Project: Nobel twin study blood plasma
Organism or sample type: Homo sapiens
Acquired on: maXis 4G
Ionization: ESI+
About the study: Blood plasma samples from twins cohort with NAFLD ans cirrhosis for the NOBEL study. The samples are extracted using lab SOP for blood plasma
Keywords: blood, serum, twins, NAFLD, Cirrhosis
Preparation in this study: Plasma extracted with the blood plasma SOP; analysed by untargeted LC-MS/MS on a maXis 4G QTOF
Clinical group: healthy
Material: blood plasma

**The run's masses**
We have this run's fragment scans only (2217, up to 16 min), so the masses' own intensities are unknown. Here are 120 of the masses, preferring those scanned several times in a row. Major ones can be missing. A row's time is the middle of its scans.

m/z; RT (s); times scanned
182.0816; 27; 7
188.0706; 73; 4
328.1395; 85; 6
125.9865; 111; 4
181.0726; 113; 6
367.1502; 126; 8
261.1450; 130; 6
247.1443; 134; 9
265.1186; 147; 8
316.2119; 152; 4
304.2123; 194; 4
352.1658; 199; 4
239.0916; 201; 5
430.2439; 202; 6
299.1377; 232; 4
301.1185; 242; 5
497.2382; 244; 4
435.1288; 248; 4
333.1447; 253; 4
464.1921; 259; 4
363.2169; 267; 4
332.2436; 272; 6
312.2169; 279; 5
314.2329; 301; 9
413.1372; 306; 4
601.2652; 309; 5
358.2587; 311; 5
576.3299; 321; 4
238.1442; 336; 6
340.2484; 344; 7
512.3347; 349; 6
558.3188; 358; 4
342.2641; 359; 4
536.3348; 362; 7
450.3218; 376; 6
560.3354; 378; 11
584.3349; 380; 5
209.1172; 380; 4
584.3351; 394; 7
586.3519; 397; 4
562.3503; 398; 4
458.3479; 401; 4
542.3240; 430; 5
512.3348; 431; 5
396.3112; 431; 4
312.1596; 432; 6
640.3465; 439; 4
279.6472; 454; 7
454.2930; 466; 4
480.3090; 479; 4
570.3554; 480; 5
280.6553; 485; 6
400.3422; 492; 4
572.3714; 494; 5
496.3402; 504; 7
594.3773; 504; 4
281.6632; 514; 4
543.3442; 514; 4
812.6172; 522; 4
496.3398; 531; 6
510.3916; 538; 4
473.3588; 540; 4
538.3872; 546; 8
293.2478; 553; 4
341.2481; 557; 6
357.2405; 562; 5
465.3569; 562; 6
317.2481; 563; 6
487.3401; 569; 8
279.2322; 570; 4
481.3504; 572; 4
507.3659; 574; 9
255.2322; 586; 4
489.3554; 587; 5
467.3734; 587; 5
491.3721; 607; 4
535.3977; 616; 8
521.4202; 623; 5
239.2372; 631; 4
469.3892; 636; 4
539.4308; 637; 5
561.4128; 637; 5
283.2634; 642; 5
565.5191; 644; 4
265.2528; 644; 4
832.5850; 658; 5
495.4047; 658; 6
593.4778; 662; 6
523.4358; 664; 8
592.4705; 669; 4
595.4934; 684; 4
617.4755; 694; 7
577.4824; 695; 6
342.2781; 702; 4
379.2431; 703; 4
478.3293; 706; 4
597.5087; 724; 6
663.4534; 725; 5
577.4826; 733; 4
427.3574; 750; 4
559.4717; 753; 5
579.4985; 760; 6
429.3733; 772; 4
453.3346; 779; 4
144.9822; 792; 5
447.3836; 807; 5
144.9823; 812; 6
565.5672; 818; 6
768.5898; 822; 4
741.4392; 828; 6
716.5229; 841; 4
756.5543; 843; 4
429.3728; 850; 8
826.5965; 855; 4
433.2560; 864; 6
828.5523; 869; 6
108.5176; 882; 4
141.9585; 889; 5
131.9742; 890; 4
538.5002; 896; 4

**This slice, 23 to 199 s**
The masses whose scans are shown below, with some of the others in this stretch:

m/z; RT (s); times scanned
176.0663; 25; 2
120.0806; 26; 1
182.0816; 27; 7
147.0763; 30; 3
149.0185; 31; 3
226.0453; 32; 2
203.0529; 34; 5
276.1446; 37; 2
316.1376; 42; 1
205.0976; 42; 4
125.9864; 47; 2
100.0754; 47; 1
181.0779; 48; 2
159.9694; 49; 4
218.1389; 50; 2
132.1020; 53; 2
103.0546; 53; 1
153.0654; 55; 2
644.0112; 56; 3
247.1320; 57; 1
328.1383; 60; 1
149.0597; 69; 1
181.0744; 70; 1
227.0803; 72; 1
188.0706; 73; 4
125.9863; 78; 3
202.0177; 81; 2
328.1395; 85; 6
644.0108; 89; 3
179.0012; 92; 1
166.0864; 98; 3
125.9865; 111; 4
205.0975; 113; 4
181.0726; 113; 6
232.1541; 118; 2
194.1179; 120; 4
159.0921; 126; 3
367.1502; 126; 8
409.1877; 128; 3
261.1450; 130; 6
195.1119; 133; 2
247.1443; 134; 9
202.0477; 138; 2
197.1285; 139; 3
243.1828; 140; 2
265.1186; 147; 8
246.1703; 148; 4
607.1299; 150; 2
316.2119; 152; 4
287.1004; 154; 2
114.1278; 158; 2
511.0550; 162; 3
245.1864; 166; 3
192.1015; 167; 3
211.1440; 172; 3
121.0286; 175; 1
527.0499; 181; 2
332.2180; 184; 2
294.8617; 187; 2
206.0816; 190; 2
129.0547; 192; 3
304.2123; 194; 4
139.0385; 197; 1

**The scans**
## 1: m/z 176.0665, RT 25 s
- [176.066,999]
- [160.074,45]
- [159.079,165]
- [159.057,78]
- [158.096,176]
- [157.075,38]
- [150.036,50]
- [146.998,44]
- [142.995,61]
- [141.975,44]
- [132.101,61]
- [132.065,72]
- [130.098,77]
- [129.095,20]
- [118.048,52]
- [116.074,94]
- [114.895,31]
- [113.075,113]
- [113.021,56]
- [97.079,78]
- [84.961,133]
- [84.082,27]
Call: Fragments with one fitting formula: 132.065 C5H10NO3+. Formula: undetermined. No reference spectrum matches.

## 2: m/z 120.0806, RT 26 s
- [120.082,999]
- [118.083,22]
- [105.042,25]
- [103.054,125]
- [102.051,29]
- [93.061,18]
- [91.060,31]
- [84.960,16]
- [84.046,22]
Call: Composition C8H10N+; not identified further.

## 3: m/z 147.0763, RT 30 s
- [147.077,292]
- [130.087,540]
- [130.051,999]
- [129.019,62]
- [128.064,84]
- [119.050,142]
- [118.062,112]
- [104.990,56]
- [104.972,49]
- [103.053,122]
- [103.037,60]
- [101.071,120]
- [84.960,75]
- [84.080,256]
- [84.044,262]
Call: Composition C5H11N2O3+; not identified further. A better scan would help confirm this.

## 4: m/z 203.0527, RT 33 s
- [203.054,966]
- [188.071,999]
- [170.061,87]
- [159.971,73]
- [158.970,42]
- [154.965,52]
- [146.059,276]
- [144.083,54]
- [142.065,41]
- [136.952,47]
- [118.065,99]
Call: Likely calcium adduct ion: CaC6H15N2OS+. Confidence 0.57.

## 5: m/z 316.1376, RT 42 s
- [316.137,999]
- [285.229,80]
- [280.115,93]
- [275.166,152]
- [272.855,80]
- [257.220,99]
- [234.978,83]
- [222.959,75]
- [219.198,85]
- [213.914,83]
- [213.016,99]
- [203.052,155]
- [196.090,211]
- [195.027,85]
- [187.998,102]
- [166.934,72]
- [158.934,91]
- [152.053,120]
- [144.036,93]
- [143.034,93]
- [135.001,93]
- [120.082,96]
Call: Tentative composition C12H23NNaO7+. A better scan would help confirm this.

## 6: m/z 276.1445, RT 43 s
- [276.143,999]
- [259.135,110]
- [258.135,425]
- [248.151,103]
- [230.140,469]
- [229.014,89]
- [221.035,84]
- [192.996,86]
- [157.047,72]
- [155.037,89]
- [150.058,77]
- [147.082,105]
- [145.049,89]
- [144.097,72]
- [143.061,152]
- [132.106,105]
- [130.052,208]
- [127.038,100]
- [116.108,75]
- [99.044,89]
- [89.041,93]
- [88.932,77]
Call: Composition C12H22NO6+; not identified further. A better scan would help confirm this.

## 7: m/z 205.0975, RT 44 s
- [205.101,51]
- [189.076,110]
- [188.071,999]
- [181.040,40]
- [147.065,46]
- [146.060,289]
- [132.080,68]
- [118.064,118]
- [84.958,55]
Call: [M+H]+ of C11H12N2O2, probably Tryptophan, NC(Cc1c[nH]c2ccccc12)C(=O)O. Confidence 0.82. Class: Indoles and derivatives.
Peak assignments:
- 118.064 C8H8N+ (*c1c[nH]c2ccccc12)
- 132.080 C9H10N+ (*Cc1c[nH]c2ccccc12)
- 146.060 C9H8NO+ (loss of C2H5NO)
- 188.071 C11H10NO2+ (loss of NH3)
Structure candidates for C11H12N2O2 [M+H]+, most likely first:
- 0.82 Tryptophan, NC(Cc1c[nH]c2ccccc12)C(=O)O
- 0.18 none of these

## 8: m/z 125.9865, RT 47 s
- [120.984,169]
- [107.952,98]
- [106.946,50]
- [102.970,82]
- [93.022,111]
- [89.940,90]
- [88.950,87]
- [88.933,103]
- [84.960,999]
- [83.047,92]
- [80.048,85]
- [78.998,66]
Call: Reads as inorganic or metal-containing ion. A better scan would help confirm this. Confidence 0.74.

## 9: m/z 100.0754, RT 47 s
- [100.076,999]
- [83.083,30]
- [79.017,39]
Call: Tentative composition C5H10NO+. A better scan would help confirm this.

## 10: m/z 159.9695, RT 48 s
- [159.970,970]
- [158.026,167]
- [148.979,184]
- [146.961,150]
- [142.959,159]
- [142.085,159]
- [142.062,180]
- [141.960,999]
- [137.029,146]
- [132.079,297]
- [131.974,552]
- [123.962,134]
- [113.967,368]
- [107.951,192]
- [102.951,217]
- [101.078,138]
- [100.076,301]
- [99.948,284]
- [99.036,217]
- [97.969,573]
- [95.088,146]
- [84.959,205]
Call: Tentative composition C4H2NO4S+. A better scan would help confirm this.

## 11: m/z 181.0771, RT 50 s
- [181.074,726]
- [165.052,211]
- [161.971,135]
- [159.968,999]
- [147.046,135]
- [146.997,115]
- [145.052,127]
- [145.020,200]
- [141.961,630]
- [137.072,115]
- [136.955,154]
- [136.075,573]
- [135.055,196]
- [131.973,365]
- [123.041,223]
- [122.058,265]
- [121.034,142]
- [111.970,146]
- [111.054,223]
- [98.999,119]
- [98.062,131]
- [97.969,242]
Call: Formula: undetermined. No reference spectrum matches.

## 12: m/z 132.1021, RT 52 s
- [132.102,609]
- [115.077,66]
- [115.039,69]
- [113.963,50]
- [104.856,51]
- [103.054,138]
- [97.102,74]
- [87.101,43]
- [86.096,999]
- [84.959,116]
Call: Tentatively Leucine, CC(C)CC(N)C(=O)O or a related isomer (C6H13NO2, [M+H]+). Confidence 0.59.
Peak assignments:
- 86.096 C5H12N+ (loss of CH2O2)
- 132.102 precursor

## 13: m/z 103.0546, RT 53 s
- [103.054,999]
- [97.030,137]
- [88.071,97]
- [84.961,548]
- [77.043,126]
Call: Tentative composition C8H7+. A better scan would help confirm this.

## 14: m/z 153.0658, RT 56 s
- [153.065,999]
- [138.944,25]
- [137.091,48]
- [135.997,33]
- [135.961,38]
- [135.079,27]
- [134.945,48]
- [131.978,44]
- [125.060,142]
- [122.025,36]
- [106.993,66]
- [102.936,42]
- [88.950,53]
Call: Likely formula C7H8N2O2 ([M+H]+, ion C7H9N2O2+).

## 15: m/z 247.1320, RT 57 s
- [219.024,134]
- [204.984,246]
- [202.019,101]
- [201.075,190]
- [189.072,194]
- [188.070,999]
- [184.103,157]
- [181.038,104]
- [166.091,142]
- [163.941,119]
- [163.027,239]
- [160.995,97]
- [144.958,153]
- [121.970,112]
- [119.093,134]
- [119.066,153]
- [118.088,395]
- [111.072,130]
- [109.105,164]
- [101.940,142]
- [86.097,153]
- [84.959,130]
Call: Losses from the precursor: C5H7NO3 to 118.088. Fragments with one fitting formula: 86.097 C5H12N+. Possible markers: 86.097 (leucine or isoleucine immonium). Formula: undetermined. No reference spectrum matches.

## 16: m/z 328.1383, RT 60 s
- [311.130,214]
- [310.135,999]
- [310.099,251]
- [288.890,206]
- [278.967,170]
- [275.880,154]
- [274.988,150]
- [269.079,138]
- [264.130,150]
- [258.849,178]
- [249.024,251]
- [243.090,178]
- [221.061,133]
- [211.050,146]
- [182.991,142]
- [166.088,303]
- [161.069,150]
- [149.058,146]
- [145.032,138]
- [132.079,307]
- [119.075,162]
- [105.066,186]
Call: Composition C15H22NO7+; not identified further. A better scan would help confirm this. Much of the strong signal is not assigned to this ion.

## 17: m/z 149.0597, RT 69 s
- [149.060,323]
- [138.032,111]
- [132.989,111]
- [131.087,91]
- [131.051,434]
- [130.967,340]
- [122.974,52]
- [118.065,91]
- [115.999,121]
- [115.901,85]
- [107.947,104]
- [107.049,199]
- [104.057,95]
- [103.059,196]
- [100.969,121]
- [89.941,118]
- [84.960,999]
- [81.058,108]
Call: Likely formula C9H8O2 ([M+H]+, ion C9H9O2+). Much of the strong signal is not assigned to this ion.

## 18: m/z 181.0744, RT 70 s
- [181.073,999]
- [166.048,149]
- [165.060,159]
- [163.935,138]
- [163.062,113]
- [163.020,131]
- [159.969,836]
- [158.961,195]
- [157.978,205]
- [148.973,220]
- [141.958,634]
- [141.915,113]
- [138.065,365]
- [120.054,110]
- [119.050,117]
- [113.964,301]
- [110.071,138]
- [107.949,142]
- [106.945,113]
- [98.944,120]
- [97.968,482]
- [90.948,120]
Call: Reads as inorganic or metal-containing ion. A better scan would help confirm this. Confidence 0.78.

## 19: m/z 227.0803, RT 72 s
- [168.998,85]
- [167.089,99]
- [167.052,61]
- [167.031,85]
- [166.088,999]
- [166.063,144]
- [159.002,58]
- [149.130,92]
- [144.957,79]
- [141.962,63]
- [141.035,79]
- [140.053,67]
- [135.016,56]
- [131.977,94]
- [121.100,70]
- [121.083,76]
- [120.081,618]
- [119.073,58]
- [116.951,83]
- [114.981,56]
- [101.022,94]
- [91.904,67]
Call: Fragments with one fitting formula: 120.081 C8H10N+. Possible markers: 120.081 (phenylalanine immonium). Formula: undetermined. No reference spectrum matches.

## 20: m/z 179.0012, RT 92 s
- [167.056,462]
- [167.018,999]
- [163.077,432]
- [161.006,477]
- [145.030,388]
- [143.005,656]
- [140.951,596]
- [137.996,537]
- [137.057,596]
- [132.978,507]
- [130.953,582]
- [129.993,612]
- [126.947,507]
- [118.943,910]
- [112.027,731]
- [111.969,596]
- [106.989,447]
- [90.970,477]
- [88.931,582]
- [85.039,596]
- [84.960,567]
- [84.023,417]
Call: Formula: undetermined. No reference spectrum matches.

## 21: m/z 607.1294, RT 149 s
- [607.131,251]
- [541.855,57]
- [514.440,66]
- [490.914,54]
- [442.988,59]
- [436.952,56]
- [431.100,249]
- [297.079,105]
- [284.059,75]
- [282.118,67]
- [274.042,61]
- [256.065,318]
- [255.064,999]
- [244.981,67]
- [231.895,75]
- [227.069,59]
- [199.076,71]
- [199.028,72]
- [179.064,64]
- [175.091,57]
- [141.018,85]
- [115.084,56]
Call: Likely formula C27H26O16 ([M+H]+, ion C27H27O16+). A better scan would help confirm this. Confidence 0.92.
Peak assignments:
- 141.018 C6H5O4+
- 199.076 C13H11O2+
- 227.069 C14H11O3+
- 255.064 C15H11O4+
- 431.100 C21H19O10+
- 607.131 precursor
Structure candidates for C27H26O16 [M+H]+, most likely first:
- 0.10 Daidzein diglucuronide, O=C(O)C1OC(Oc2ccc(-c3coc4cc(OC5OC(C(=O)O)C(O)C(O)C5O)ccc4c3=O)cc2)C(O)C(O)C1O
- 0.90 none of these

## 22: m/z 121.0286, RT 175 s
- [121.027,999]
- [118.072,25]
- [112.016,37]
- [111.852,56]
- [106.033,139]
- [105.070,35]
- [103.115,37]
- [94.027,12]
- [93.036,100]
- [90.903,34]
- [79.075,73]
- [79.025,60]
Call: Tentative composition C7H5O2+. Possibly formed in the source.

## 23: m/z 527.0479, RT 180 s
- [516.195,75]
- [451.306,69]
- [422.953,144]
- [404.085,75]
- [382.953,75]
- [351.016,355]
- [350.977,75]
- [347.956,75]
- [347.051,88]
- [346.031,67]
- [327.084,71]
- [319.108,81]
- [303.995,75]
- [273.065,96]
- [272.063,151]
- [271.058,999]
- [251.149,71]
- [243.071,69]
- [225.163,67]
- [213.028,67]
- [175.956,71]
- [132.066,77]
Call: Tentative composition C21H19O14S+. A better scan would help confirm this. Confidence 0.83.
Peak assignments:
- 351.016 C15H11O8S+
Structure candidates for C21H18O14S [M+H]+, most likely first:
- 0.15 O=C(O)C1OC(Oc2cc(O)c3c(=O)cc(-c4ccc(OS(=O)(=O)O)cc4)oc3c2)C(O)C(O)C1O
- 0.03 O=C(O)C1OC(Oc2cc(O)c3c(=O)c(-c4ccc(OS(=O)(=O)O)cc4)coc3c2)C(O)C(O)C1O
- 0.82 none of these

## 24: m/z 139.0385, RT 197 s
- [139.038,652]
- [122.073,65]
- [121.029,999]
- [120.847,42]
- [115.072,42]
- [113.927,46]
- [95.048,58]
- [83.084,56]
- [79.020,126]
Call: Losses from the precursor: H2O to 121.029. Candidate ion formulas, none certain: C7H7O3+ 0.92. Top candidate: [M+H]+ of C7H6O3. Under C7H7O3+: assigned product ions: 121.029 C7H5O2+, 95.048 C6H7O+. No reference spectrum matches.

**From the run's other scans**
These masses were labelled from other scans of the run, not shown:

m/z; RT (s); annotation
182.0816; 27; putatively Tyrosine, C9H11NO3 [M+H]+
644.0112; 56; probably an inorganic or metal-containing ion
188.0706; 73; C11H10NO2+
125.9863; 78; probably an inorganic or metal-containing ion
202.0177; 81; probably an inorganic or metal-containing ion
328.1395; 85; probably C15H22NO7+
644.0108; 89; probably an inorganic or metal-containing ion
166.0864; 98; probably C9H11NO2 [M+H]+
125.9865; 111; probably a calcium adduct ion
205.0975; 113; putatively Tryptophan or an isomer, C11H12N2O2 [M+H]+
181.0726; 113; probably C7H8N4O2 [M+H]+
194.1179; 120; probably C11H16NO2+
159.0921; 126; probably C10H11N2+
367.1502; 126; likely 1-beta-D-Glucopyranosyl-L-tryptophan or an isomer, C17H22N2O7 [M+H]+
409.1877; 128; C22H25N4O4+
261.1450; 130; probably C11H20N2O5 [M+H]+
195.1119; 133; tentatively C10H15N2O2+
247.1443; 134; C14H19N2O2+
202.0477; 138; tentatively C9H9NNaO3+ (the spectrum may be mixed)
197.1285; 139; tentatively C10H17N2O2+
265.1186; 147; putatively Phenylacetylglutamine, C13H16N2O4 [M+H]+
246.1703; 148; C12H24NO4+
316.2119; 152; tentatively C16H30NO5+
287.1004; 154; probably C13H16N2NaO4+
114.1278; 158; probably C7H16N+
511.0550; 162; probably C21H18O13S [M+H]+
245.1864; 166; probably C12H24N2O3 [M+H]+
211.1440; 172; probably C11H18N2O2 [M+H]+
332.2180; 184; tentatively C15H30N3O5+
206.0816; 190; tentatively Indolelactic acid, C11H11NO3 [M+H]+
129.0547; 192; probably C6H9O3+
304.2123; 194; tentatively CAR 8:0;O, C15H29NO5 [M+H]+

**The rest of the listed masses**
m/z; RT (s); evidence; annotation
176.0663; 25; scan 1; unknown
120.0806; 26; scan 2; probably C8H10N+
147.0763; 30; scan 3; probably C5H11N2O3+
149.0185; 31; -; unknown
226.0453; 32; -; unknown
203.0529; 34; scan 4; probably a calcium adduct ion
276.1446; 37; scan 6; probably C12H22NO6+
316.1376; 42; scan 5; tentatively C12H23NNaO7+
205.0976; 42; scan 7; likely Tryptophan, C11H12N2O2 [M+H]+
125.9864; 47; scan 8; probably an inorganic or metal-containing ion
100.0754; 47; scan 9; tentatively C5H10NO+
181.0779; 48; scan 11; unknown
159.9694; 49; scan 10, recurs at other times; tentatively C4H2NO4S+ (perhaps background, or a peak's tail)
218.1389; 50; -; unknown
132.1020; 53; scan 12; tentatively Leucine or an isomer, C6H13NO2 [M+H]+
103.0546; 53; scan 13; tentatively C8H7+
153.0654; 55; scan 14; probably C7H8N2O2 [M+H]+
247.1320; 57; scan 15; unknown
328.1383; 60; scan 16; probably C15H22NO7+ (the spectrum may be mixed)
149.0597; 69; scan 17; probably C9H8O2 [M+H]+ (the spectrum may be mixed)
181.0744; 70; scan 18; probably an inorganic or metal-containing ion
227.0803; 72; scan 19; unknown
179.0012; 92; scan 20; unknown
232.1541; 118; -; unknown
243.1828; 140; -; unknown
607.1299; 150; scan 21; probably C27H26O16 [M+H]+
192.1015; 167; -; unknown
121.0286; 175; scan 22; tentatively C7H5O2+
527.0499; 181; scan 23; tentatively C21H19O14S+
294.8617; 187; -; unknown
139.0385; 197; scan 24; unknown